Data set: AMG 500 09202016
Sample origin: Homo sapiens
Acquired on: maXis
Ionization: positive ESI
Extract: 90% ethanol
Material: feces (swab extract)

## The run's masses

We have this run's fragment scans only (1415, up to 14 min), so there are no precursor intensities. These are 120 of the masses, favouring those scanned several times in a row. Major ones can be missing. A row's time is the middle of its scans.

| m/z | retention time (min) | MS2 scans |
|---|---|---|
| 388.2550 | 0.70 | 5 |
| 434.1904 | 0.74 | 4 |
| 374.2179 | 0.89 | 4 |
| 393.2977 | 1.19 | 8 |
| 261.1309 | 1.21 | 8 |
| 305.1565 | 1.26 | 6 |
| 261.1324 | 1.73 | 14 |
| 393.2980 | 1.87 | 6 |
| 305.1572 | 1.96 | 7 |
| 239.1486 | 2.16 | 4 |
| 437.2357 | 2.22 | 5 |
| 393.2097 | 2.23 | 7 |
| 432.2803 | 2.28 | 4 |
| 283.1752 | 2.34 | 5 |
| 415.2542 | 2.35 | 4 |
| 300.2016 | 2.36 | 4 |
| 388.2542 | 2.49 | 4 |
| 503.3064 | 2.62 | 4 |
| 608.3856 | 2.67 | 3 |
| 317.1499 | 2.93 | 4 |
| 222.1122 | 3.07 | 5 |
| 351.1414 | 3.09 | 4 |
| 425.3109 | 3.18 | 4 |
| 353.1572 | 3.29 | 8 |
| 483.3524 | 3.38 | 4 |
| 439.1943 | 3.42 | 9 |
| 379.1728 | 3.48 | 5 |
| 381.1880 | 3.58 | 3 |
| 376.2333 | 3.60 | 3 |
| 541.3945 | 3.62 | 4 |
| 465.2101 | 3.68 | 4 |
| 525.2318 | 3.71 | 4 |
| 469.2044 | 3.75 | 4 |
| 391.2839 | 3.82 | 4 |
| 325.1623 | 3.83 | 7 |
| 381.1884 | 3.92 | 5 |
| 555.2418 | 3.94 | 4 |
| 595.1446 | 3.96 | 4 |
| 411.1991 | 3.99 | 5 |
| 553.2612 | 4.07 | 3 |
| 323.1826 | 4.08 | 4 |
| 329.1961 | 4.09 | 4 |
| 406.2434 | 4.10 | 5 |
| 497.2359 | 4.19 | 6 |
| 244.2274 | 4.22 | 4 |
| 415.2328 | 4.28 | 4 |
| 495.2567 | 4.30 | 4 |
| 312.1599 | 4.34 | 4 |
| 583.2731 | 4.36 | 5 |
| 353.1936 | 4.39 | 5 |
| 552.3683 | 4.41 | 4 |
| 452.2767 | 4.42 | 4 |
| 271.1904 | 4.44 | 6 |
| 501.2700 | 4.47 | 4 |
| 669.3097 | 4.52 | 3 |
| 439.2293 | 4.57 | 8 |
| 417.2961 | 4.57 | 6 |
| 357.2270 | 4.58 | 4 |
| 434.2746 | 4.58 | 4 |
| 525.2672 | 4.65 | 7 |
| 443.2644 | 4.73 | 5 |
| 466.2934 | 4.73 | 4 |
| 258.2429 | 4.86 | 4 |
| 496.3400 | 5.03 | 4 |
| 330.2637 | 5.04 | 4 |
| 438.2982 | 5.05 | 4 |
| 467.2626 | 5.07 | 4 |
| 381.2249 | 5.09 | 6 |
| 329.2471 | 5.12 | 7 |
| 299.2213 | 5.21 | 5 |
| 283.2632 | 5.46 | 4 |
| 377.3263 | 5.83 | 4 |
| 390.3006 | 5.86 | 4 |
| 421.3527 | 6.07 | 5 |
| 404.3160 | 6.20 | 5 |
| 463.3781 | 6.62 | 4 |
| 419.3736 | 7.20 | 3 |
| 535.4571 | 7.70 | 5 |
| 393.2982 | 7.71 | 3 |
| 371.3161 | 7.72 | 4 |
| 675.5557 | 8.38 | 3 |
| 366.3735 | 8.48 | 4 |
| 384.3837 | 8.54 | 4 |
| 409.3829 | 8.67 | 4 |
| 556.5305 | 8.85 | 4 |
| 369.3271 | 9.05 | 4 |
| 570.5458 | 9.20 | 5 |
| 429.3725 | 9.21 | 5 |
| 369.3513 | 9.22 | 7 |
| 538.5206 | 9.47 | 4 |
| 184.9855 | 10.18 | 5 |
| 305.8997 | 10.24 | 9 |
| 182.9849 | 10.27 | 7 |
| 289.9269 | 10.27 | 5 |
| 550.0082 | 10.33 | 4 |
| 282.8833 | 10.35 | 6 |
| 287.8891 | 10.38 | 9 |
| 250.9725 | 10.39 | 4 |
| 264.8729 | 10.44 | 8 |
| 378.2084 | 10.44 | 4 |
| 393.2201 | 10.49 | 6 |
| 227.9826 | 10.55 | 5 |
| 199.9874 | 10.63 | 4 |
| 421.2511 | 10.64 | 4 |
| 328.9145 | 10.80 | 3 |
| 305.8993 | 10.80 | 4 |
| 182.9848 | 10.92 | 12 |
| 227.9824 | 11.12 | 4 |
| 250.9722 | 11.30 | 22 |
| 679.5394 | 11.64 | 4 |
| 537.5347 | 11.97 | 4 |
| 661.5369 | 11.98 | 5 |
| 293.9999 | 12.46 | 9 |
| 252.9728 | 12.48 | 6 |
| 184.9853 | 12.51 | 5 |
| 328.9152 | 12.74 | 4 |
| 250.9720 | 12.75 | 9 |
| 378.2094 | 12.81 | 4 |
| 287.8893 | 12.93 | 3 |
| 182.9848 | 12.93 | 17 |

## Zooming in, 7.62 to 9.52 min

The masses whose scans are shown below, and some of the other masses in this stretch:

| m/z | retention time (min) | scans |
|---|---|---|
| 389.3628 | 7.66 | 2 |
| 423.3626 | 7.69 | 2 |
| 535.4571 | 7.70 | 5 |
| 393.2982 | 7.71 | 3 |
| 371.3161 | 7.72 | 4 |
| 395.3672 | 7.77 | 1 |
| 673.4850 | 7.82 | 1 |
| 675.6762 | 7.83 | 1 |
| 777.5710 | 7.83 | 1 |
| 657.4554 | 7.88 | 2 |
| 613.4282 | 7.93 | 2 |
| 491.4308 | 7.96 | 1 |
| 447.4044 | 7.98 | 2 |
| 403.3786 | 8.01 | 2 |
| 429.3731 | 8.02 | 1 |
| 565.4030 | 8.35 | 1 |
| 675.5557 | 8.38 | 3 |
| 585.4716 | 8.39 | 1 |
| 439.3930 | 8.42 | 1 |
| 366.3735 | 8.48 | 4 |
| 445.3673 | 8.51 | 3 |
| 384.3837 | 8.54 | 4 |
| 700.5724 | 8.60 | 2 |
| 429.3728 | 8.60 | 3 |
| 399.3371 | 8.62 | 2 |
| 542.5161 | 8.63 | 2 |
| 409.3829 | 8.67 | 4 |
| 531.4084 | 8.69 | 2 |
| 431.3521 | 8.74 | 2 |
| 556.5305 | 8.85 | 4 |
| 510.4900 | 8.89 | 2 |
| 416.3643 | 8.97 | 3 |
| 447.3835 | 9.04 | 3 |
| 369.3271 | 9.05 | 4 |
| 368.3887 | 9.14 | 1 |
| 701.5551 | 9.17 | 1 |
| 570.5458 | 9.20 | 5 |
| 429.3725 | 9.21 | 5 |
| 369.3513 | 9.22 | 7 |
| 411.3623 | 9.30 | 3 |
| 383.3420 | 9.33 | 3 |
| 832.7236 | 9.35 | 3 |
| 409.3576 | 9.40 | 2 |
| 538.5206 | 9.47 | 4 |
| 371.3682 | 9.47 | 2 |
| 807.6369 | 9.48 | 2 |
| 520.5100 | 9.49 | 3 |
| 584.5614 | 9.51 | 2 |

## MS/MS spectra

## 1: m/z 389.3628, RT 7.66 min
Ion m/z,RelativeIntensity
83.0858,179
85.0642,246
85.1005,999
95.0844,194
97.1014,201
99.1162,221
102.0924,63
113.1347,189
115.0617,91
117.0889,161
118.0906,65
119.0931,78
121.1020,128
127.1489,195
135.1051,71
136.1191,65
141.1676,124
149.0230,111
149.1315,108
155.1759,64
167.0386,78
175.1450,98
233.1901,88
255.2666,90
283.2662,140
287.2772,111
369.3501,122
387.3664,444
Best ion formula, uncertain: C23H49O4+. (p = 0.66).
Assigned peaks:
  m/z 255.2666 C17H35O+ (C6H14O3 lost)
  m/z 149.1315 C11H17+
  m/z 99.1162 C7H15+
  m/z 97.1014 C7H13+
  m/z 95.0844 C7H11+
  m/z 85.1005 C6H13+
  m/z 85.0642 C5H9O+
  m/z 83.0858 C6H11+
Candidates for C23H48O4 [M+H]+, with the chance of each:
  13% 2,2-bis(hydroxymethyl)henicosane-1,3-diol, CCCCCCCCCCCCCCCCCCC(O)C(CO)(CO)CO
  7% 2-[2-(2-tetradecoxypropoxy)propoxy]propan-1-ol, CCCCCCCCCCCCCCOC(C)COC(C)COC(C)CO
  7% CCCCCCCCCCCCCCOCC(C)OCC(C)OCC(C)O
  5% 2-[2-(2-tetradecan-4-yloxypropoxy)propoxy]propan-1-ol, CCCCCCCCCCC(CCC)OC(C)COC(C)COC(C)CO
  68% none of these

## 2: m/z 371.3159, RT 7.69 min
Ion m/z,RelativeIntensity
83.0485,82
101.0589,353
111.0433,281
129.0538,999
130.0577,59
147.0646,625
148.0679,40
Tentative: Di(2-ethylhexyl) adipate (C22H42O4, [M+H]+), O=C(CCCCC(=O)OCC(CC)CCCC)OCC(CC)CCCC, or a close isomer. Compound class: Lipids and lipid-like molecules / Fatty Acyls.
Assigned peaks:
  m/z 147.0646 C6H11O4+
  m/z 129.0538 C6H9O3+
  m/z 111.0433 C6H7O2+
  m/z 101.0589 C5H9O2+

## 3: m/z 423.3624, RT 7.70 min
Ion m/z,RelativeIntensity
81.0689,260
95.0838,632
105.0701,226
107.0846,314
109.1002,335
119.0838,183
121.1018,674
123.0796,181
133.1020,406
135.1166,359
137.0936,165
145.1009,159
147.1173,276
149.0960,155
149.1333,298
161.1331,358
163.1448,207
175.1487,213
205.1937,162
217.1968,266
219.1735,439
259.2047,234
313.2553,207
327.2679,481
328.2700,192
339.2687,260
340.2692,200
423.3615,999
Best ion formula, uncertain: C30H47O+. This scan alone may not settle the call.

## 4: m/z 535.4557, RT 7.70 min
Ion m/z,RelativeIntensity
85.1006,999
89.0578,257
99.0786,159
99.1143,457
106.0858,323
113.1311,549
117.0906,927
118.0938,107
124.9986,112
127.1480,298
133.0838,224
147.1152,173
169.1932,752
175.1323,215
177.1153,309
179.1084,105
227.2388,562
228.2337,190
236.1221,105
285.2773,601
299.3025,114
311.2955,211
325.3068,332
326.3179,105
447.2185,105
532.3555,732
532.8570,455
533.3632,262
Best ion formula, uncertain: C30H63O7+. This scan alone may not settle the call.

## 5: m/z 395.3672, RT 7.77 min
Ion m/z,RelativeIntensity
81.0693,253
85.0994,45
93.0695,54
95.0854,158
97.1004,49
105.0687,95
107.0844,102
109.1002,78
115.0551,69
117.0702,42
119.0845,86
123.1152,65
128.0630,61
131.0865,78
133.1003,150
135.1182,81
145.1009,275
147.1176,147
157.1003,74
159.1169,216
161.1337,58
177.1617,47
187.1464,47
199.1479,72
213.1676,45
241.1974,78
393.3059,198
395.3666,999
Composition C29H47+; not identified further. (p = 0.97).
Assigned peaks:
  m/z 395.3666 C29H47+ precursor
  m/z 199.1479 C15H19+ (C14H28 lost)
  m/z 187.1464 C14H19+
  m/z 159.1169 C12H15+
  m/z 157.1003 C12H13+
  m/z 145.1009 C11H13+
  m/z 133.1003 C10H13+
  m/z 123.1152 C9H15+
  m/z 119.0845 C9H11+
  m/z 117.0702 C9H9+
  m/z 109.1002 C8H13+
  m/z 107.0844 C8H11+
  m/z 105.0687 C8H9+
  m/z 97.1004 C7H13+
  m/z 95.0854 C7H11+
  m/z 93.0695 C7H9+
  m/z 81.0693 C6H9+

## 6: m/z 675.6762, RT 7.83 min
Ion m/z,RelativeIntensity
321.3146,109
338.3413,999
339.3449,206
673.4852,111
Composition C44H87N2O2+; not identified further. (p = 0.99). Likely class: Fatty Acyls.
Assigned peaks:
  m/z 338.3413 C22H44NO+
  m/z 321.3146 C22H41O+

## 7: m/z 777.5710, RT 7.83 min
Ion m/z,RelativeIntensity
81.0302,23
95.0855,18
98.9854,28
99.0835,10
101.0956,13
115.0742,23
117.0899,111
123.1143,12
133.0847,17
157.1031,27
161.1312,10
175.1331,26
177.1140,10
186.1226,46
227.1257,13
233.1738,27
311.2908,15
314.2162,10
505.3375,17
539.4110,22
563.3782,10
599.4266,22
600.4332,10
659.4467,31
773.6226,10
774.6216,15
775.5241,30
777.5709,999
Fragments with one fitting formula: 161.1312 C12H17+, 101.0956 C6H13O+, 95.0855 C7H11+.

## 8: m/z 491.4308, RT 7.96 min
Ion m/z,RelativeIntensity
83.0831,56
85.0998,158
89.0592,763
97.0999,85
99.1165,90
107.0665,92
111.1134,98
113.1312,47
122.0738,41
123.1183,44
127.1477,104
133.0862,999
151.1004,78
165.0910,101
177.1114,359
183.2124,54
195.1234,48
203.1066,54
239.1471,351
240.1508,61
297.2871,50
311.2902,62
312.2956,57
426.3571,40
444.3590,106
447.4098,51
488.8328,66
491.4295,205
Likely formula C28H58O6 ([M+H]+, ion C28H59O6+). (p = 0.94). Likely class: Organooxygen compounds.
Assigned peaks:
  m/z 491.4295 C28H59O6+ precursor
  m/z 239.1471 C10H23O6+
  m/z 165.0910 C10H13O2+
  m/z 127.1477 C9H19+
  m/z 113.1312 C8H17+
  m/z 99.1165 C7H15+
  m/z 97.0999 C7H13+
  m/z 85.0998 C6H13+

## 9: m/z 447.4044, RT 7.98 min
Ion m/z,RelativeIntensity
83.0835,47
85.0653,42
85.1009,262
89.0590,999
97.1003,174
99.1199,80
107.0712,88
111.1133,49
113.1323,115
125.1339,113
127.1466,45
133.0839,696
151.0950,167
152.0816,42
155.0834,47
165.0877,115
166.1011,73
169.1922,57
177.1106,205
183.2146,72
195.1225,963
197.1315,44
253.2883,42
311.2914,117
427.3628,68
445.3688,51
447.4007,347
Likely formula C26H54O5 ([M+H]+, ion C26H55O5+). (p = 0.93).
Assigned peaks:
  m/z 447.4007 C26H55O5+ precursor
  m/z 253.2883 C18H37+ (C8H18O5 lost)
  m/z 195.1225 C8H19O5+
  m/z 151.0950 C6H15O4+
  m/z 127.1466 C9H19+
  m/z 113.1323 C8H17+
  m/z 97.1003 C7H13+
  m/z 85.1009 C6H13+
Candidates for C26H54O5 [M+H]+, with the chance of each:
  49% 2-[2-[2-(2-octadecoxyethoxy)ethoxy]ethoxy]ethanol, CCCCCCCCCCCCCCCCCCOCCOCCOCCOCCO
  51% none of these

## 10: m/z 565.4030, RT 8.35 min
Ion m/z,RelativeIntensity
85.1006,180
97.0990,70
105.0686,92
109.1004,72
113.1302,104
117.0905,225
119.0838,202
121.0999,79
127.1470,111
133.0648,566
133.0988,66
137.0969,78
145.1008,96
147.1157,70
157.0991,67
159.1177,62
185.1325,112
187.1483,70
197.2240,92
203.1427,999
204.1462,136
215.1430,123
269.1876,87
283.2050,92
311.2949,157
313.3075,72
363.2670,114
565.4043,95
[M+H]+ of C40H52O2; probably Canthaxanthin (Euglenanone), CC(C=CC=C(C)C=CC1=C(C)C(=O)CCC1(C)C)=CC=CC=C(C)C=CC=C(C)C=CC1=C(C)C(=O)CCC1(C)C or a near isomer. (p = 0.78). Likely class: Prenol lipids.
Assigned peaks:
  m/z 565.4043 C40H53O2+ precursor
  m/z 363.2670 C26H35O+
  m/z 313.3075 C20H41O2+
  m/z 283.2050 C20H27O+
  m/z 269.1876 C19H25O+
  m/z 203.1427 C14H19O+
  m/z 147.1157 C11H15+
  m/z 145.1008 C11H13+
  m/z 133.0648 C9H9O+
  m/z 127.1470 C9H19+
  m/z 121.0999 C9H13+
  m/z 117.0905 C6H13O2+
  m/z 109.1004 C8H13+
  m/z 105.0686 C8H9+
  m/z 85.1006 C6H13+
Candidates for C40H52O2 [M+H]+, with the chance of each:
  35% Canthaxanthin (Euglenanone), CC(C=CC=C(C)C=CC1=C(C)C(=O)CCC1(C)C)=CC=CC=C(C)C=CC=C(C)C=CC1=C(C)C(=O)CCC1(C)C
  4% CC(C=CC=C(C)C=CC1=CC(=O)C(C)CC1(C)C)=CC=CC=C(C)C=CC=C(C)C=CC1=C(C)C(=O)CCC1(C)C
  3% CC(C=CC=C(C)C=CC1=C(C)C(=O)CCC1(C)C)=CC=CC=C(C)C=CC=C(C)C=CC1=C(C)CCC(=O)C1(C)C
  58% none of these

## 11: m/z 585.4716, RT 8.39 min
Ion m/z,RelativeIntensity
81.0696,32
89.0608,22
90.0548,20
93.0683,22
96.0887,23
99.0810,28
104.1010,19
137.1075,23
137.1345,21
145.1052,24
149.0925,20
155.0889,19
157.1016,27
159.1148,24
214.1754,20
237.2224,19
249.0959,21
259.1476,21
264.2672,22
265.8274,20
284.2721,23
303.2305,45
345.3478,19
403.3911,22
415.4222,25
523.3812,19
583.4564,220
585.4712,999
Fragments with one fitting formula: 90.0548 C3H8NO2+, 81.0696 C6H9+.

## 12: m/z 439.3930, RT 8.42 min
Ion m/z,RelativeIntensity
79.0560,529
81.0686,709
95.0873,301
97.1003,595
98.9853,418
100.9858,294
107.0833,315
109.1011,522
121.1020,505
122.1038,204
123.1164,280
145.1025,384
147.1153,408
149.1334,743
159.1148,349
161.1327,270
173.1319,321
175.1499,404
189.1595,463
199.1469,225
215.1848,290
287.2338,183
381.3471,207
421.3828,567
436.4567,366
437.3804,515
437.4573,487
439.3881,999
Fragments with one fitting formula: 173.1319 C13H17+, 147.1153 C11H15+, 123.1164 C9H15+, 109.1011 C8H13+, 97.1003 C7H13+.

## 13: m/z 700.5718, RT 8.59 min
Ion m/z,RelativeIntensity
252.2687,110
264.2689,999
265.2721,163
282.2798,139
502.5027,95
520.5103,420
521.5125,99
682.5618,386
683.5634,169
HexCer 18:1;O2/16:0, C40H77NO8, [M+H]+; hexosylceramide by its class-specific fragments.

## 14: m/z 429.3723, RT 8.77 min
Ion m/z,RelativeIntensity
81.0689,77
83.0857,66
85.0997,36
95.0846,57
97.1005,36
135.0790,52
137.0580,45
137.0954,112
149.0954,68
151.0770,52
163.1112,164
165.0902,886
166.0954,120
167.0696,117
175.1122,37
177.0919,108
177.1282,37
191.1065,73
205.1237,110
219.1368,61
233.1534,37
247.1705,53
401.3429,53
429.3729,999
Composition C29H49O2+; not identified further. (p = 0.99).
Assigned peaks:
  m/z 233.1534 C15H21O2+ (C14H28 lost)
  m/z 219.1368 C14H19O2+
  m/z 191.1065 C12H15O2+
  m/z 165.0902 C10H13O2+
  m/z 163.1112 C11H15O+
  m/z 149.0954 C10H13O+
  m/z 137.0954 C9H13O+
  m/z 137.0580 C8H9O2+
  m/z 135.0790 C9H11O+
  m/z 97.1005 C7H13+
  m/z 95.0846 C7H11+
  m/z 83.0857 C6H11+
  m/z 81.0689 C6H9+

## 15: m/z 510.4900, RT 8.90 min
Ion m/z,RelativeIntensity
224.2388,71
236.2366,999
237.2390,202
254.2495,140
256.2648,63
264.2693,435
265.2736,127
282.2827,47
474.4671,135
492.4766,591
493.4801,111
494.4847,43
A weak lead: Cer 32:1;O2, C32H63NO3, [M+H]+. This scan alone may not settle the call. (p = 0.60).
Assigned peaks:
  m/z 492.4766 C32H62NO2+ (H2O lost)
  m/z 236.2366 C16H30N+

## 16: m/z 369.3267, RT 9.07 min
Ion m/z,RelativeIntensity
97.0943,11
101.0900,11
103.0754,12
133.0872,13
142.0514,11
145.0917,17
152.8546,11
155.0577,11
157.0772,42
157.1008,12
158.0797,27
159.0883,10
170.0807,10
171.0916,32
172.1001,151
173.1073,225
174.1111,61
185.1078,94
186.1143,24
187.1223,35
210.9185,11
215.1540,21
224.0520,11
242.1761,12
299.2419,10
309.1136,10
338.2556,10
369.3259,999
Likely formula C25H40N2 ([M+H]+, ion C25H41N2+).

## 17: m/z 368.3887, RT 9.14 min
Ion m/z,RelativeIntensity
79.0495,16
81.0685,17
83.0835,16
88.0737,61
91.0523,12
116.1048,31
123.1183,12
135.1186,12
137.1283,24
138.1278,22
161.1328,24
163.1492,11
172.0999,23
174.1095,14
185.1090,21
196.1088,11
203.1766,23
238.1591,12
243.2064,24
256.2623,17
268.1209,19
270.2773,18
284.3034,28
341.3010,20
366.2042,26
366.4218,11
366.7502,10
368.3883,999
Best ion formula, uncertain: C24H50NO+.

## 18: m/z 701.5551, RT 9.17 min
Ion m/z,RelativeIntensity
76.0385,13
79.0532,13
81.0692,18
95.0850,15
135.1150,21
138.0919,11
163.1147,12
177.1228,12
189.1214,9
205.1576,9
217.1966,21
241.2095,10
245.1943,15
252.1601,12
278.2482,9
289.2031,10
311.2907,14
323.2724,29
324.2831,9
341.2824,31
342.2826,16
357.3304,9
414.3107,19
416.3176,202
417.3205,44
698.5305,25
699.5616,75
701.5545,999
Fragments with one fitting formula: 95.0850 C7H11+, 81.0692 C6H9+, 79.0532 C6H7+, 76.0385 C2H6NO2+.

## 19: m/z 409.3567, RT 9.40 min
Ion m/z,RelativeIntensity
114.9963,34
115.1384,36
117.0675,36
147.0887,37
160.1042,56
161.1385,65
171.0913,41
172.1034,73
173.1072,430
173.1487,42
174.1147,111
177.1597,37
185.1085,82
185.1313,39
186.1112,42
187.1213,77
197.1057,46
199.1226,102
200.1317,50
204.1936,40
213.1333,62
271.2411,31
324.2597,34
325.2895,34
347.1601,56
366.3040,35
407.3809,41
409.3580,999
Fragments with one fitting formula: 161.1385 C6H17N4O+.

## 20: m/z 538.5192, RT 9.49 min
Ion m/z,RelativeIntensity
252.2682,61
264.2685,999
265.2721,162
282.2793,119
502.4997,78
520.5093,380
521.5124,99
Lipid: Cer 18:1;O2/16:0 (C34H67NO3, [M+H]+).
Assigned peaks:
  m/z 252.2682 C17H34N+

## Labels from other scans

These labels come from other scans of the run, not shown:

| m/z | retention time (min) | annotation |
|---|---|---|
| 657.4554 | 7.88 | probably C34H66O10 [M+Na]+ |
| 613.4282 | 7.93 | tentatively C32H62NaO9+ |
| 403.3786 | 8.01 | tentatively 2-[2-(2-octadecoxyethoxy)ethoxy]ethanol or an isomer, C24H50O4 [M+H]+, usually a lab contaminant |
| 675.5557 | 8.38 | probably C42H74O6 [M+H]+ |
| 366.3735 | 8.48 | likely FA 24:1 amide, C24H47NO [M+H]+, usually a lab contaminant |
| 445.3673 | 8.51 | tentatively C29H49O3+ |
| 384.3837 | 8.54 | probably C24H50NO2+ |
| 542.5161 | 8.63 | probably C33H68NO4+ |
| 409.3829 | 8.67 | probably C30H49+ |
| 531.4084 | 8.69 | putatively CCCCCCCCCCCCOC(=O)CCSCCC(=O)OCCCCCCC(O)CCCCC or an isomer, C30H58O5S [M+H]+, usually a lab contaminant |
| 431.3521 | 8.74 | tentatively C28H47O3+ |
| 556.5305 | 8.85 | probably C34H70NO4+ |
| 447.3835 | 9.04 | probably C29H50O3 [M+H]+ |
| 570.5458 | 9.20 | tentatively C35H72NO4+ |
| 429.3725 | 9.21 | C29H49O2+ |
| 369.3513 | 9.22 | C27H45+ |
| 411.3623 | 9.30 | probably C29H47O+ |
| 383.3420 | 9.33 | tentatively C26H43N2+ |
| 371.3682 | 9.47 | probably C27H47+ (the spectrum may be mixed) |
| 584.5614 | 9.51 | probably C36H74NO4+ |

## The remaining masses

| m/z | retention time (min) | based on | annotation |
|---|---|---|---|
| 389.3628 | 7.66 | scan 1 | tentatively C23H49O4+ |
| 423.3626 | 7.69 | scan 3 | tentatively C30H47O+ |
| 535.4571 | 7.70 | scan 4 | tentatively C30H63O7+, in a PEG-type series, so probably a contaminant |
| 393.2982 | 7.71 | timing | probably [M+Na]+ of the molecule that gives 371.3161 (tentatively Di(2-ethylhexyl) adipate or an isomer), usually a lab contaminant |
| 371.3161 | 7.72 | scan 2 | tentatively Di(2-ethylhexyl) adipate or an isomer, C22H42O4 [M+H]+, usually a lab contaminant |
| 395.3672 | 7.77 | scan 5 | C29H47+ |
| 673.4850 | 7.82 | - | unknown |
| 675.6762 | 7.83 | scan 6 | C44H87N2O2+ |
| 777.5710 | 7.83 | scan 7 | unknown |
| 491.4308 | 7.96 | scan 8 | probably C28H58O6 [M+H]+, in a PEG-type series, so probably a contaminant |
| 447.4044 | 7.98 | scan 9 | probably C26H54O5 [M+H]+, in a PEG-type series, so probably a contaminant |
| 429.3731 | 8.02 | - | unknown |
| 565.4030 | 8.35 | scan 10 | likely Canthaxanthin (Euglenanone) or an isomer, C40H52O2 [M+H]+ |
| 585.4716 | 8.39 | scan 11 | unknown |
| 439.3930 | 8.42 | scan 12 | unknown |
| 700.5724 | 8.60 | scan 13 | HexCer 18:1;O2/16:0, C40H77NO8 [M+H]+ |
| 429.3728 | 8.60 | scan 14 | C29H49O2+ |
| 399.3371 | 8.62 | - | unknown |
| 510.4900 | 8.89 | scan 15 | tentatively Cer 32:1;O2, C32H63NO3 [M+H]+ |
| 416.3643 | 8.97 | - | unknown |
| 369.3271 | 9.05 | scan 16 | probably C25H40N2 [M+H]+ |
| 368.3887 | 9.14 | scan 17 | tentatively C24H50NO+ |
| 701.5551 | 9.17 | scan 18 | unknown |
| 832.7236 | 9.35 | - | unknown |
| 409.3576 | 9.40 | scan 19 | unknown |
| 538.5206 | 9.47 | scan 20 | Cer 18:1;O2/16:0, C34H67NO3 [M+H]+ |
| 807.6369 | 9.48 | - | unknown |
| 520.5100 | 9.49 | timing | probably [M+H-H2O]+ of the molecule that gives 538.5206 (Cer 18:1;O2/16:0) |

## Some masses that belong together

- At 7.72 min, 2 masses probably come from one molecule, tentatively Di(2-ethylhexyl) adipate or an isomer (C22H42O4), usually a lab contaminant: 371.3161 [M+H]+ and 393.2982 [M+Na]+.
- At 9.47 min, 2 masses probably come from one molecule, Cer 18:1;O2/16:0 (C34H67NO3): 538.5206 [M+H]+ and 520.5100 [M+H-H2O]+.